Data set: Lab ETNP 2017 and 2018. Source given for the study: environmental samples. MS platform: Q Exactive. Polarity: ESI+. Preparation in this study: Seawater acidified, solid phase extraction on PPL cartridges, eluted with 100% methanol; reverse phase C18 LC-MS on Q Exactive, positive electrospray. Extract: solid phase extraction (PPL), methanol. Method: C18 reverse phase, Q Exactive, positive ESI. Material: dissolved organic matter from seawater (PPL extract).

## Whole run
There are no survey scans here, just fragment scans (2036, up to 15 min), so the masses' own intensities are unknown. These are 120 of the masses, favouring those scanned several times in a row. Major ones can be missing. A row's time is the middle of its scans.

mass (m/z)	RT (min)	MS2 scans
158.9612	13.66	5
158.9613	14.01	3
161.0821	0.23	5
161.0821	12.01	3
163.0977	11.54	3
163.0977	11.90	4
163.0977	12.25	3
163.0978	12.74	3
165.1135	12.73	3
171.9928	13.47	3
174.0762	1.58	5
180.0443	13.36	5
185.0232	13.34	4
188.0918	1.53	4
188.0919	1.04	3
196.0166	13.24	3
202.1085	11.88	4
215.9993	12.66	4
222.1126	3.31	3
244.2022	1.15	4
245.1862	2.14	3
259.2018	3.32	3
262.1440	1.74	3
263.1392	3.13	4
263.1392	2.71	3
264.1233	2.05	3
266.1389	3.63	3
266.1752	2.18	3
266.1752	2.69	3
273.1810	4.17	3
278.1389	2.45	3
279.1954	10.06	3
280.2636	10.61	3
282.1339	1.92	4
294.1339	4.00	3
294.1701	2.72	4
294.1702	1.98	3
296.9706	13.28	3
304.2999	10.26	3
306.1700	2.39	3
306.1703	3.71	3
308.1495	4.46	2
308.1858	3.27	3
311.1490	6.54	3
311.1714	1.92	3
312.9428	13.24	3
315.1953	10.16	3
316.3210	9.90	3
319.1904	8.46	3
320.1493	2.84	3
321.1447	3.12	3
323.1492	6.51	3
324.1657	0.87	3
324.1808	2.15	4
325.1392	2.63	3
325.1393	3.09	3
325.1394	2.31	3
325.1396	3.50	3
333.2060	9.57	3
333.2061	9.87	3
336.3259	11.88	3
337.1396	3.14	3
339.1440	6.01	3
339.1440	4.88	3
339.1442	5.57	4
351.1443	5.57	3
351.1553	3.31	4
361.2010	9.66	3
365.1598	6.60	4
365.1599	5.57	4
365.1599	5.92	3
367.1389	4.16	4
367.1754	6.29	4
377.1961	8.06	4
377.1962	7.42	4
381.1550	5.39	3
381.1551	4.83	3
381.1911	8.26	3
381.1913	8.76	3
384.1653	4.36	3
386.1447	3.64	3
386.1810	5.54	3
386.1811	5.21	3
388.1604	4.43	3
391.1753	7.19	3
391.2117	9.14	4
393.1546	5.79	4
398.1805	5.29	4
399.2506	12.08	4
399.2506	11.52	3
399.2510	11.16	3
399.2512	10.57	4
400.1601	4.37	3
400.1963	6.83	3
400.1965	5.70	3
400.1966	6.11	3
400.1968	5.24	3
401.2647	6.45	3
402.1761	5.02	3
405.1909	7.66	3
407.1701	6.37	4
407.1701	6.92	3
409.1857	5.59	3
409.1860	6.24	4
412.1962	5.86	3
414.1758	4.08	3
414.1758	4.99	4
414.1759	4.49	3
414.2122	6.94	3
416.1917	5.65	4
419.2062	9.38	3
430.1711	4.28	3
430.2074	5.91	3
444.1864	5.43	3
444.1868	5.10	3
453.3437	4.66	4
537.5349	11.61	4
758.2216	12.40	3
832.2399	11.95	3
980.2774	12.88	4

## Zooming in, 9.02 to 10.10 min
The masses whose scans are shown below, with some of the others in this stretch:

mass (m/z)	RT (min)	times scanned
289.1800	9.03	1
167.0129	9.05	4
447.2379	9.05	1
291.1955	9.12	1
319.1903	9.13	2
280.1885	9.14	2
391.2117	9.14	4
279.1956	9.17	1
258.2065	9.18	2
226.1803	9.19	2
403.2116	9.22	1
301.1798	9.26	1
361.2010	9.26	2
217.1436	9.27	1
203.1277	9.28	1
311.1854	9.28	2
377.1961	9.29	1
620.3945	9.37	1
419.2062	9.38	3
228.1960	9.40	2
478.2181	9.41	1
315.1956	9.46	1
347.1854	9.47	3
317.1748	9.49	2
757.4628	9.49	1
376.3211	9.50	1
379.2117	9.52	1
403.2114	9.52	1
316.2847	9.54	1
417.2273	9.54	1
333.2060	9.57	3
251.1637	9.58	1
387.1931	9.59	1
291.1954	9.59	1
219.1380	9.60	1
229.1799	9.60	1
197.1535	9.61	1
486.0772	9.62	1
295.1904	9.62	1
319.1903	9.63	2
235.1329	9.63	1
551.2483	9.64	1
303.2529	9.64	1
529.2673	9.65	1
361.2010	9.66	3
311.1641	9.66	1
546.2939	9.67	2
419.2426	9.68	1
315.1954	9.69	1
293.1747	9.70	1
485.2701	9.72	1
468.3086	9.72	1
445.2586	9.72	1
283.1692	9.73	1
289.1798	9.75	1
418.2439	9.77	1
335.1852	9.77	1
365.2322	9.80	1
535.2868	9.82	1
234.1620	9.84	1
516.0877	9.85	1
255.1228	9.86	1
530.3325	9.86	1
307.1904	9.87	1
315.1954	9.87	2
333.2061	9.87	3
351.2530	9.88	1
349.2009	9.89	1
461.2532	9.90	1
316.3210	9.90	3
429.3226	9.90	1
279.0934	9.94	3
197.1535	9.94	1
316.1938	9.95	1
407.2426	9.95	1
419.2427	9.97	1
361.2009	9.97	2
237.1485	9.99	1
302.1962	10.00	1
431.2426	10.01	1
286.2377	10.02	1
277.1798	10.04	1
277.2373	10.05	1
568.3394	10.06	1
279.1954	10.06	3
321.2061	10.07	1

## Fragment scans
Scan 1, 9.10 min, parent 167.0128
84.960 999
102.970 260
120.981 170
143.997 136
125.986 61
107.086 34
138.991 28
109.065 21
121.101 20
Likely inorganic or metal-containing ion. (p = 0.80)

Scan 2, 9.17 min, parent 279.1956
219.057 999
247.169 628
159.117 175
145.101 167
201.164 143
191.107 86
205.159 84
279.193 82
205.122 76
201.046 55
Composition C17H27O3+; not identified further. (p = 1.00).
Assigned peaks: 145.101 C11H13+; 159.117 C12H15+; 191.107 C12H15O2+ loss of C5H12O; 201.164 C15H21+ loss of C2H6O3; 205.122 C13H17O2+ loss of C4H10O; 205.159 C14H21O+ loss of C3H6O2; 247.169 C16H23O2+ loss of CH4O; 279.193 C17H27O3+ precursor

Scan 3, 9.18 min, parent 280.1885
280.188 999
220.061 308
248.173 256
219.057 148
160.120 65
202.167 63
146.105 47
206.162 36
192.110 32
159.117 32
Composition C14H27NNaO3+; not identified further. Another ion of the same compound would help confirm this.

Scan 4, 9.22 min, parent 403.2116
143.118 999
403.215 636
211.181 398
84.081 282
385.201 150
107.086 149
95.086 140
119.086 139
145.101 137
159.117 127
Neutral losses: H2O to 385.201. By mass alone: 159.117 C12H15+, 145.101 C11H13+, 143.118 C7H15N2O+, 119.086 C9H11+, 107.086 C8H11+, 95.086 C7H11+, 84.081 C5H10N+. Commonly read as 84.081 (lysine or pipecolate immonium), though other structures fit. Formula: undetermined. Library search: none.

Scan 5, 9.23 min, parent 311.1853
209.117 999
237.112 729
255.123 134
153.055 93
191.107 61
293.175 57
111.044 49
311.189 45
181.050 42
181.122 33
Likely formula C17H26O5 ([M+H]+, ion C17H27O5+). (p = 0.83).
Assigned peaks: 111.044 C6H7O2+; 153.055 C8H9O3+; 181.050 C9H9O4+; 191.107 C12H15O2+; 209.117 C12H17O3+; 237.112 C13H17O4+ loss of C4H10O; 255.123 C13H19O5+ loss of C4H8; 293.175 C17H25O4+ loss of H2O

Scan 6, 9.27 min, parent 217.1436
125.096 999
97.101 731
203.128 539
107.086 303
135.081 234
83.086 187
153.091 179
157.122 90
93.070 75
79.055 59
[M+H]+ of C11H20O4, probably Dimethyl azelate, COC(=O)CCCCCCCC(=O)OC. (p = 0.71). Class: Fatty Acyls.
Ranked candidates for C11H20O4 [M+H]+: Dimethyl azelate, COC(=O)CCCCCCCC(=O)OC: 0.71; 10-Methoxy-10-oxodecanoic acid, COC(=O)CCCCCCCCC(=O)O: 0.04; other: 0.25
Assigned peaks: 79.055 C6H7+; 83.086 C6H11+; 93.070 C7H9+; 97.101 C7H13+; 107.086 C8H11+; 125.096 C8H13O+ loss of C3H8O3; 135.081 C9H11O+; 153.091 C9H13O2+; 157.122 C9H17O2+ (*CCCCCCCC(=O)OC); 203.128 C10H19O4+ loss of CH2

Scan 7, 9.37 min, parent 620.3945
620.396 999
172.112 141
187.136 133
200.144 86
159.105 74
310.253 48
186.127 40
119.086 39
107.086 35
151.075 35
Tentative formulas, best first: C38H54NO6+ 0.62. Under C38H54NO6+: peaks explained: 310.253 C22H32N+, 200.144 C14H18N+, 186.127 C13H16N+, 172.112 C12H14N+, 151.075 C9H11O2+, 119.086 C9H11+, 107.086 C8H11+. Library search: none.

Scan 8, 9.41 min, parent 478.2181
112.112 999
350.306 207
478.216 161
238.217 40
By mass alone: 112.112 C7H14N+. Tentative formulas, best first: C23H32N3O8+ 0.11. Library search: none.

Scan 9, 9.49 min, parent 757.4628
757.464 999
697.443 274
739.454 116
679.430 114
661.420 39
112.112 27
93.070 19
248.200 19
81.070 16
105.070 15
Likely formula C42H64N2O10 ([M+H]+, ion C42H65N2O10+). (p = 0.72).
Ranked candidates for C42H64N2O10 [M+H]+: CNCCNCC1(O)C2OC(=O)C=C2C2C(CC3(O)C2(C)CCC2C3(O)CC3CC(C(C)C4CCCC4)CCC4C(O)CCC2(C=O)C34OC(C)=O)C1O (in silico): 0.05; CNCCNCC1(O)C2OC(=O)C=C2C2C(CC3(OC(C)=O)C2(C)CCC2C3(O)CC3CC(C(C)C4CCCC4)CCC4C(O)CCC2(C=O)C34O)C1O (in silico): 0.03; CNCCNCC1(O)C2OC(=O)C=C2C2C(CC3(O)C2(C)CCC2C3(O)CC3CC(C(C)C4CCCC4)CCC4C(OC(C)=O)CCC2(C=O)C34O)C1O (in silico): 0.03; other: 0.89
Assigned peaks: 81.070 C6H9+; 93.070 C7H9+; 105.070 C8H9+; 112.112 C7H14N+; 248.200 C16H26NO+; 661.420 C40H57N2O6+; 679.430 C37H61NO10+•; 697.443 C40H61N2O8+ loss of C2H4O2; 739.454 C42H63N2O9+ loss of H2O; 757.464 C42H65N2O10+ precursor

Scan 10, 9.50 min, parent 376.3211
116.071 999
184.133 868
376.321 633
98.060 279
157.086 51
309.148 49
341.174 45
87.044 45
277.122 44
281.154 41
Likely formula C24H41NO2 ([M+H]+, ion C24H42NO2+). (p = 0.71).
Assigned peaks: 87.044 C4H7O2+; 98.060 C5H8NO+; 116.071 C5H10NO2+; 184.133 C10H18NO2+; 376.321 C24H42NO2+ precursor

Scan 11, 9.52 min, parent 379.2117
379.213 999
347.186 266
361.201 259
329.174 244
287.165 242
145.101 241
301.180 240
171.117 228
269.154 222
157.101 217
Likely formula C21H30O6 ([M+H]+, ion C21H31O6+). (p = 0.85).
Assigned peaks: 145.101 C11H13+; 157.101 C12H13+; 171.117 C13H15+; 269.154 C18H21O2+; 287.165 C18H23O3+ loss of C3H8O3; 301.180 C19H25O3+ loss of C2H6O3; 347.186 C20H27O5+ loss of CH4O; 361.201 C21H29O5+ loss of H2O; 379.213 C21H31O6+ precursor

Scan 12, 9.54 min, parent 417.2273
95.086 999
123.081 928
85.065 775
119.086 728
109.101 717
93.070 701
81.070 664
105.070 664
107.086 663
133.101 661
Likely formula C24H32O6 ([M+H]+, ion C24H33O6+). (p = 0.86).
Ranked candidates for C24H32O6 [M+H]+: COC(=O)C1CC2=CC(=O)CCC2(C)C2C(O)CC3(C)C(CCC34CCC(=O)O4)C12: 0.07; Atranone C, CC1=CCC2=C(C(C)C)CC(=O)OC2(C)CCC(C)=C2OC(=O)C3C2C1OC3(C)O: 0.06; other: 0.87
Assigned peaks: 81.070 C6H9+; 85.065 C5H9O+; 93.070 C7H9+; 95.086 C7H11+; 105.070 C8H9+; 107.086 C8H11+; 109.101 C8H13+; 119.086 C9H11+; 123.081 C8H11O+; 133.101 C10H13+

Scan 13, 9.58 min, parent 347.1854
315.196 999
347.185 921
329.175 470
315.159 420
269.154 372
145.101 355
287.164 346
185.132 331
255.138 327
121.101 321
Composition C20H27O5+; not identified further. (p = 1.00).
Assigned peaks: 121.101 C9H13+; 145.101 C11H13+; 185.132 C14H17+; 255.138 C17H19O2+ loss of C3H8O3; 269.154 C18H21O2+ loss of C2H6O3; 287.164 C18H23O3+ loss of C2H4O2; 315.159 C19H23O4+ loss of CH4O; 329.175 C20H25O4+ loss of H2O; 347.185 C20H27O5+ precursor

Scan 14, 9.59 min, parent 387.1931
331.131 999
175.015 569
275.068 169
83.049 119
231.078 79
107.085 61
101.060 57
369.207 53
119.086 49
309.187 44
Tentative composition C21H27N2O5+.

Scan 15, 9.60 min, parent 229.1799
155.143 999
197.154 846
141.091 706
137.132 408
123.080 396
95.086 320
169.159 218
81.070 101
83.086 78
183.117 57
Likely formula C13H24O3 ([M+H]+, ion C13H25O3+). (p = 0.99).
Assigned peaks: 81.070 C6H9+; 83.086 C6H11+; 95.086 C7H11+; 123.080 C8H11O+; 137.132 C10H17+ loss of C3H8O3; 141.091 C8H13O2+ loss of C5H12O; 155.143 C10H19O+ loss of C3H6O2; 169.159 C11H21O+ loss of C2H4O2; 197.154 C12H21O2+ loss of CH4O

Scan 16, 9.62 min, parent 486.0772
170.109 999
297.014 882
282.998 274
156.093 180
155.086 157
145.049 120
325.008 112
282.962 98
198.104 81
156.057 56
Neutral losses: C8H13NO5 to 282.998. By mass alone: 155.086 C12H11+, 145.049 C6H9O4+. Formula: undetermined. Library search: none.

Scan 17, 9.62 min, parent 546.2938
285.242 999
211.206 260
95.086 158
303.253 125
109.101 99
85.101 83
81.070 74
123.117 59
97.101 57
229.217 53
A weak lead: SQMG 14:0, C23H44O11S, [M+NH4]+. (p = 0.67).
Assigned peaks: 81.070 C6H9+; 85.101 C6H13+; 95.086 C7H11+; 97.101 C7H13+; 109.101 C8H13+; 123.117 C9H15+; 211.206 C14H27O+; 229.217 C14H29O2+; 285.242 C17H33O3+; 303.253 C17H35O4+

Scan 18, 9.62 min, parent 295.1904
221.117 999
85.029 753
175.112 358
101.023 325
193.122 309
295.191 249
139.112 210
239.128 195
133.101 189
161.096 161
Likely formula C17H26O4 ([M+H]+, ion C17H27O4+). (p = 0.85).
Assigned peaks: 85.029 C4H5O2+; 101.023 C4H5O3+; 133.101 C10H13+; 139.112 C9H15O+; 161.096 C11H13O+; 175.112 C12H15O+; 193.122 C12H17O2+; 221.117 C13H17O3+ loss of C4H10O; 239.128 C13H19O4+ loss of C4H8; 295.191 C17H27O4+ precursor

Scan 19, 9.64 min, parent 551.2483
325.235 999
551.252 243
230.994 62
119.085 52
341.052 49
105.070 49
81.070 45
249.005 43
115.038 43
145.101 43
Elutes with scan 17, and the two masses fit one molecule, C23H44O11S, as [M+NH4]+ there and [M+Na]+ here. Probably SQMG 14:0, C23H44O11S, as [M+Na]+. (p = 0.70).
Assigned peaks: 81.070 C6H9+; 105.070 C8H9+; 119.085 C9H11+; 145.101 C11H13+; 249.005 C6H10NaO7S+; 325.235 C17H34NaO4+; 341.052 C9H18NaO10S+; 551.252 C23H44NaO11S+ precursor

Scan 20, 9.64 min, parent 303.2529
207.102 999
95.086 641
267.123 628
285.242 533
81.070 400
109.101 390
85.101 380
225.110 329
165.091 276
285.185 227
Likely formula C17H34O4 ([M+H]+, ion C17H35O4+).

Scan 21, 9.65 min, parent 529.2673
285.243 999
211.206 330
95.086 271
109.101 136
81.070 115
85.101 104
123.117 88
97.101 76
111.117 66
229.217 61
Elutes with scan 19, and the two masses fit one molecule, C23H44O11S, as [M+Na]+ there and [M+H]+ here. Probably SQMG 14:0, C23H44O11S, as [M+H]+. (p = 0.82).
Assigned peaks: 81.070 C6H9+; 85.101 C6H13+; 95.086 C7H11+; 97.101 C7H13+; 109.101 C8H13+; 111.117 C8H15+; 123.117 C9H15+; 211.206 C14H27O+; 229.217 C14H29O2+; 285.243 C17H33O3+

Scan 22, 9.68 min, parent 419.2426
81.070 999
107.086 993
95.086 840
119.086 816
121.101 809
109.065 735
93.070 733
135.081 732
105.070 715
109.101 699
Composition C24H35O6+; not identified further. (p = 0.92).
Assigned peaks: 81.070 C6H9+; 93.070 C7H9+; 95.086 C7H11+; 105.070 C8H9+; 107.086 C8H11+; 109.065 C7H9O+; 109.101 C8H13+; 119.086 C9H11+; 121.101 C9H13+; 135.081 C9H11O+

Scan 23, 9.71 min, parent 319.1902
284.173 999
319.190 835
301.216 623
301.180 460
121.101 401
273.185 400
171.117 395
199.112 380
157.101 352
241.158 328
Composition C19H27O4+; not identified further. (p = 0.99).
Assigned peaks: 121.101 C9H13+; 157.101 C12H13+; 171.117 C13H15+; 199.112 C14H15O+; 241.158 C17H21O+ loss of C2H6O3; 273.185 C18H25O2+ loss of CH2O2; 301.180 C19H25O3+ loss of H2O; 319.190 C19H27O4+ precursor

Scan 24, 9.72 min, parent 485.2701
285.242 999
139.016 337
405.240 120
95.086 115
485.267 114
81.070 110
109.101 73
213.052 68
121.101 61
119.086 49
By mass alone: 121.101 C9H13+, 109.101 C8H13+, 95.086 C7H11+, 81.070 C6H9+. Formula: undetermined. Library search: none.

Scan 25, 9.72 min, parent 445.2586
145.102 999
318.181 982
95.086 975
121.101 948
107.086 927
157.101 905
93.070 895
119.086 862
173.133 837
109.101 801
Tentative composition C26H37O6+. (p = 0.89).
Assigned peaks: 93.070 C7H9+; 95.086 C7H11+; 107.086 C8H11+; 109.101 C8H13+; 119.086 C9H11+; 121.101 C9H13+; 145.102 C11H13+; 157.101 C12H13+; 173.133 C13H17+

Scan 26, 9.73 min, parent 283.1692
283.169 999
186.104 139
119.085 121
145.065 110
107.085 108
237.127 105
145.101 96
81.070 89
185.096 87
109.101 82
Tentative composition C19H23O2+. (p = 0.82).
Assigned peaks: 81.070 C6H9+; 107.085 C8H11+; 109.101 C8H13+; 119.085 C9H11+; 145.065 C10H9O+; 145.101 C11H13+; 185.096 C13H13O+ loss of C6H10O; 186.104 C13H14O+•; 237.127 C17H17O+ loss of C2H6O; 283.169 C19H23O2+ precursor

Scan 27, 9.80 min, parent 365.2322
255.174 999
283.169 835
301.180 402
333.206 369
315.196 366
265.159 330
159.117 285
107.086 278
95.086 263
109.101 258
Likely formula C21H32O5 ([M+H]+, ion C21H33O5+). (p = 0.88).
Assigned peaks: 95.086 C7H11+; 107.086 C8H11+; 109.101 C8H13+; 159.117 C12H15+; 255.174 C18H23O+; 265.159 C19H21O+; 283.169 C19H23O2+; 301.180 C19H25O3+; 315.196 C20H27O3+; 333.206 C20H29O4+ loss of CH4O

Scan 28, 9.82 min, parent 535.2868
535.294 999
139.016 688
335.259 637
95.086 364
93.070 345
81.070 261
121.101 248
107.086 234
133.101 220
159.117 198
By mass alone: 159.117 C12H15+, 133.101 C10H13+, 121.101 C9H13+, 107.086 C8H11+, 95.086 C7H11+, 93.070 C7H9+, 81.070 C6H9+. Tentative formulas, best first: C27H44NaO9+ 0.13. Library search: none.

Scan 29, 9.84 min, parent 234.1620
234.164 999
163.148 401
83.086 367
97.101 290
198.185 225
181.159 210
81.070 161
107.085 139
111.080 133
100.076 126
Neutral losses: HCl to 198.185. By mass alone: 163.148 C12H19+, 111.080 C7H11O+, 107.085 C8H11+, 100.076 C5H10NO+, 97.101 C7H13+, 83.086 C6H11+, 81.070 C6H9+. Formula: undetermined. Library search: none.

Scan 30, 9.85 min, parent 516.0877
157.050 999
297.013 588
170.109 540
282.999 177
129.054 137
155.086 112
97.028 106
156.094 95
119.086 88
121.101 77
By mass alone: 157.050 C7H9O4+, 155.086 C12H11+, 129.054 C6H9O3+, 121.101 C9H13+, 119.086 C9H11+, 97.028 C5H5O2+. Tentative formulas, best first: C18H24NNaO13P+ 0.17. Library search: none.

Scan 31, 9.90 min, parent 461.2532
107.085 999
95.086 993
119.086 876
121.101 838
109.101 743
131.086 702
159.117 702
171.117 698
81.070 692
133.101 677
Composition C26H37O7+; not identified further. (p = 1.00).
Assigned peaks: 81.070 C6H9+; 95.086 C7H11+; 107.085 C8H11+; 109.101 C8H13+; 119.086 C9H11+; 121.101 C9H13+; 131.086 C10H11+; 133.101 C10H13+; 159.117 C12H15+; 171.117 C13H15+

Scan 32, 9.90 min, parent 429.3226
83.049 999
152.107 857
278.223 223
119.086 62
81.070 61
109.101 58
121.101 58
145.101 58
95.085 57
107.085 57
Tentative formulas, best first: C25H41N4O2+ 0.56. Top candidate: [M+H]+ of C25H40N4O2. Under C25H41N4O2+: assigned ions: 278.223 C16H28N3O+, 152.107 C9H14NO+, 145.101 C11H13+, 121.101 C9H13+, 119.086 C9H11+, 109.101 C8H13+, 107.085 C8H11+, 95.085 C7H11+, 83.049 C5H7O+, 81.070 C6H9+. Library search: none.

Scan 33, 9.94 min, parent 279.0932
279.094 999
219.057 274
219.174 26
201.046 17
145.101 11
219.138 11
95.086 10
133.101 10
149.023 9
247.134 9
Composition C18H16OP+; not identified further.

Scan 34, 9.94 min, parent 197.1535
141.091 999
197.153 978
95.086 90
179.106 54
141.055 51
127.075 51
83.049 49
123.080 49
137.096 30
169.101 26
Likely formula C12H20O2 ([M+H]+, ion C12H21O2+). (p = 0.90).
Assigned peaks: 83.049 C5H7O+; 95.086 C7H11+; 123.080 C8H11O+ loss of C4H10O; 127.075 C7H11O2+ loss of C5H10; 141.091 C8H13O2+ loss of C4H8; 197.153 C12H21O2+ precursor

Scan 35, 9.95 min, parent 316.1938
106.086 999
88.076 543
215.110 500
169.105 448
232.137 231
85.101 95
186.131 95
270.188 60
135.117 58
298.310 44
Likely formula C16H29NO3S ([M+H]+, ion C16H30NO3S+). This scan alone may not settle the call. (p = 0.87).
Assigned peaks: 85.101 C6H13+; 88.076 C4H10NO+; 106.086 C4H12NO2+; 135.117 C10H15+; 169.105 C10H17S+; 186.131 C10H20NS+; 215.110 C11H19O2S+; 232.137 C11H22NO2S+ loss of C5H8O; 270.188 C15H28NOS+ loss of CH2O2

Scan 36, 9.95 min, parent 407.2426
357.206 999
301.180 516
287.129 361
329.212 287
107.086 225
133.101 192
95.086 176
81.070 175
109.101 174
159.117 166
Likely formula C23H34O6 ([M+H]+, ion C23H35O6+). (p = 0.88).
Assigned peaks: 81.070 C6H9+; 95.086 C7H11+; 107.086 C8H11+; 109.101 C8H13+; 133.101 C10H13+; 159.117 C12H15+; 301.180 C19H25O3+; 329.212 C21H29O3+ loss of C2H6O3; 357.206 C22H29O4+

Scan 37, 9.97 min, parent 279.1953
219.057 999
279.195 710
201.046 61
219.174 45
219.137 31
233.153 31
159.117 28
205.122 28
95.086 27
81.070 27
Tentative composition C17H27O3+.

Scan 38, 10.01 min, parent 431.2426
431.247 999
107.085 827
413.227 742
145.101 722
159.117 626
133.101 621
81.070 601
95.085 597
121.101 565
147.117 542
Likely formula C25H34O6 ([M+H]+, ion C25H35O6+). (p = 0.82).
Assigned peaks: 81.070 C6H9+; 95.085 C7H11+; 107.085 C8H11+; 121.101 C9H13+; 133.101 C10H13+; 145.101 C11H13+; 147.117 C11H15+; 159.117 C12H15+; 431.247 C25H35O6+ precursor

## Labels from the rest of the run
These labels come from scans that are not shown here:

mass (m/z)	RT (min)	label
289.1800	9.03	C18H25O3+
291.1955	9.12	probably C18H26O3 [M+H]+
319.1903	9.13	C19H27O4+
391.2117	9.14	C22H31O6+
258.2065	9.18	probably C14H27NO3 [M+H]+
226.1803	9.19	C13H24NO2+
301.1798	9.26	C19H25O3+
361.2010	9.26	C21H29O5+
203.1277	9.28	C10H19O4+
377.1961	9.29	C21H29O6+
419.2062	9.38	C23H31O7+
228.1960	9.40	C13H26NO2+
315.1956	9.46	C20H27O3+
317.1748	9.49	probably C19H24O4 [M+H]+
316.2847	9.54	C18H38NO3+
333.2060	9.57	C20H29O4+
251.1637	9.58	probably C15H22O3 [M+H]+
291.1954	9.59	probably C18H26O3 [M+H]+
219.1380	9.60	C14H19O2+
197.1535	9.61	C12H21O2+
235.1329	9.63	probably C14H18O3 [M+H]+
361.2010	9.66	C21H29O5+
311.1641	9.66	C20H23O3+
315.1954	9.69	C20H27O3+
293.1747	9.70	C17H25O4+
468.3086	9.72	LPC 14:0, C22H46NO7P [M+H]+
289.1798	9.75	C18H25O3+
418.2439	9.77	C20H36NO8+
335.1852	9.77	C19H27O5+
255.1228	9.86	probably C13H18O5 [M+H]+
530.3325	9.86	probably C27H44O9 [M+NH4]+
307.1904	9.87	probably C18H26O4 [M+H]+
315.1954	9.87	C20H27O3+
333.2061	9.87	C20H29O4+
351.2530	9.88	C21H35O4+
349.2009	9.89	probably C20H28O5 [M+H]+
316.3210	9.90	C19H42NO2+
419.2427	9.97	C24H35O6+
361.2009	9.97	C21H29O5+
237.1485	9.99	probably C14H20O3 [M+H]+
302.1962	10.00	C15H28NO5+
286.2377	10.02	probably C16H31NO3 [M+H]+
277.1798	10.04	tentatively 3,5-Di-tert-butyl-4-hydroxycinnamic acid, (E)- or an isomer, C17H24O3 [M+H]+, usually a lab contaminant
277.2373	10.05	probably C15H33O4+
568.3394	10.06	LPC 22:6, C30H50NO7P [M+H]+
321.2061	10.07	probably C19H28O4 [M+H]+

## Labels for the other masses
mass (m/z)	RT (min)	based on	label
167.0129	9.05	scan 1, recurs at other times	probably an inorganic or metal-containing ion (perhaps background, or a peak's tail)
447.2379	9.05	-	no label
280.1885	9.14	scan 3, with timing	probably [M+Na]+ of the molecule that gives 258.2065 (C14H27NO3)
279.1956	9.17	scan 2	C17H27O3+
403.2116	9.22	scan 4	no label
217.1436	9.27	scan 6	likely Dimethyl azelate, C11H20O4 [M+H]+
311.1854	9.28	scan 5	probably C17H26O5 [M+H]+
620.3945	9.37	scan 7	no label
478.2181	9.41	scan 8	no label
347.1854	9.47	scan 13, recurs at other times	C20H27O5+ (perhaps background, or a peak's tail)
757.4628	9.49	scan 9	probably C42H64N2O10 [M+H]+
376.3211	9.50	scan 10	probably C24H41NO2 [M+H]+
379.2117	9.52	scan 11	probably C21H30O6 [M+H]+
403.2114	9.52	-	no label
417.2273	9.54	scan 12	probably C24H32O6 [M+H]+
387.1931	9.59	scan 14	tentatively C21H27N2O5+
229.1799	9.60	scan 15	probably C13H24O3 [M+H]+
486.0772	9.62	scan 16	no label
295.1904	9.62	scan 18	probably C17H26O4 [M+H]+
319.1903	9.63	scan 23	C19H27O4+
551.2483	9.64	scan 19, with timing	probably [M+Na]+ of the molecule that gives 529.2673 (likely SQMG 14:0)
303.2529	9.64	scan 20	probably C17H34O4 [M+H]+
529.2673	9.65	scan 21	likely SQMG 14:0, C23H44O11S [M+H]+
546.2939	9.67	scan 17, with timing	probably [M+NH4]+ of the molecule that gives 529.2673 (likely SQMG 14:0)
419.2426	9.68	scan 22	C24H35O6+
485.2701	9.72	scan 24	no label
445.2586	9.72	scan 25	tentatively C26H37O6+
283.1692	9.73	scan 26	tentatively C19H23O2+
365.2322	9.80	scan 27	probably C21H32O5 [M+H]+
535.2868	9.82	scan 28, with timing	probably [M+Na]+ of the molecule that gives 530.3325 (C27H44O9)
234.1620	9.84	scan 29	no label
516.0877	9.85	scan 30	no label
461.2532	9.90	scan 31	C26H37O7+
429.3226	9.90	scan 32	no label
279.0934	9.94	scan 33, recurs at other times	probably C18H16OP+ (perhaps background, or a peak's tail)
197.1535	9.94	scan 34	probably C12H20O2 [M+H]+
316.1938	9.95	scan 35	probably C16H29NO3S [M+H]+
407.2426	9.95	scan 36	probably C23H34O6 [M+H]+
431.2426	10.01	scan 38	probably C25H34O6 [M+H]+
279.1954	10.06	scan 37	tentatively C17H27O3+

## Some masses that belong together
- At 9.18 min, 2 masses probably come from one molecule, C14H27NO3: 258.2065 [M+H]+ and 280.1885 [M+Na]+.
- At 9.65 min, 3 masses probably come from one molecule, likely SQMG 14:0 (C23H44O11S): 529.2673 [M+H]+, 551.2483 [M+Na]+ and 546.2939 [M+NH4]+.
- At 9.86 min, 2 masses probably come from one molecule, C27H44O9: 530.3325 [M+NH4]+ and 535.2868 [M+Na]+.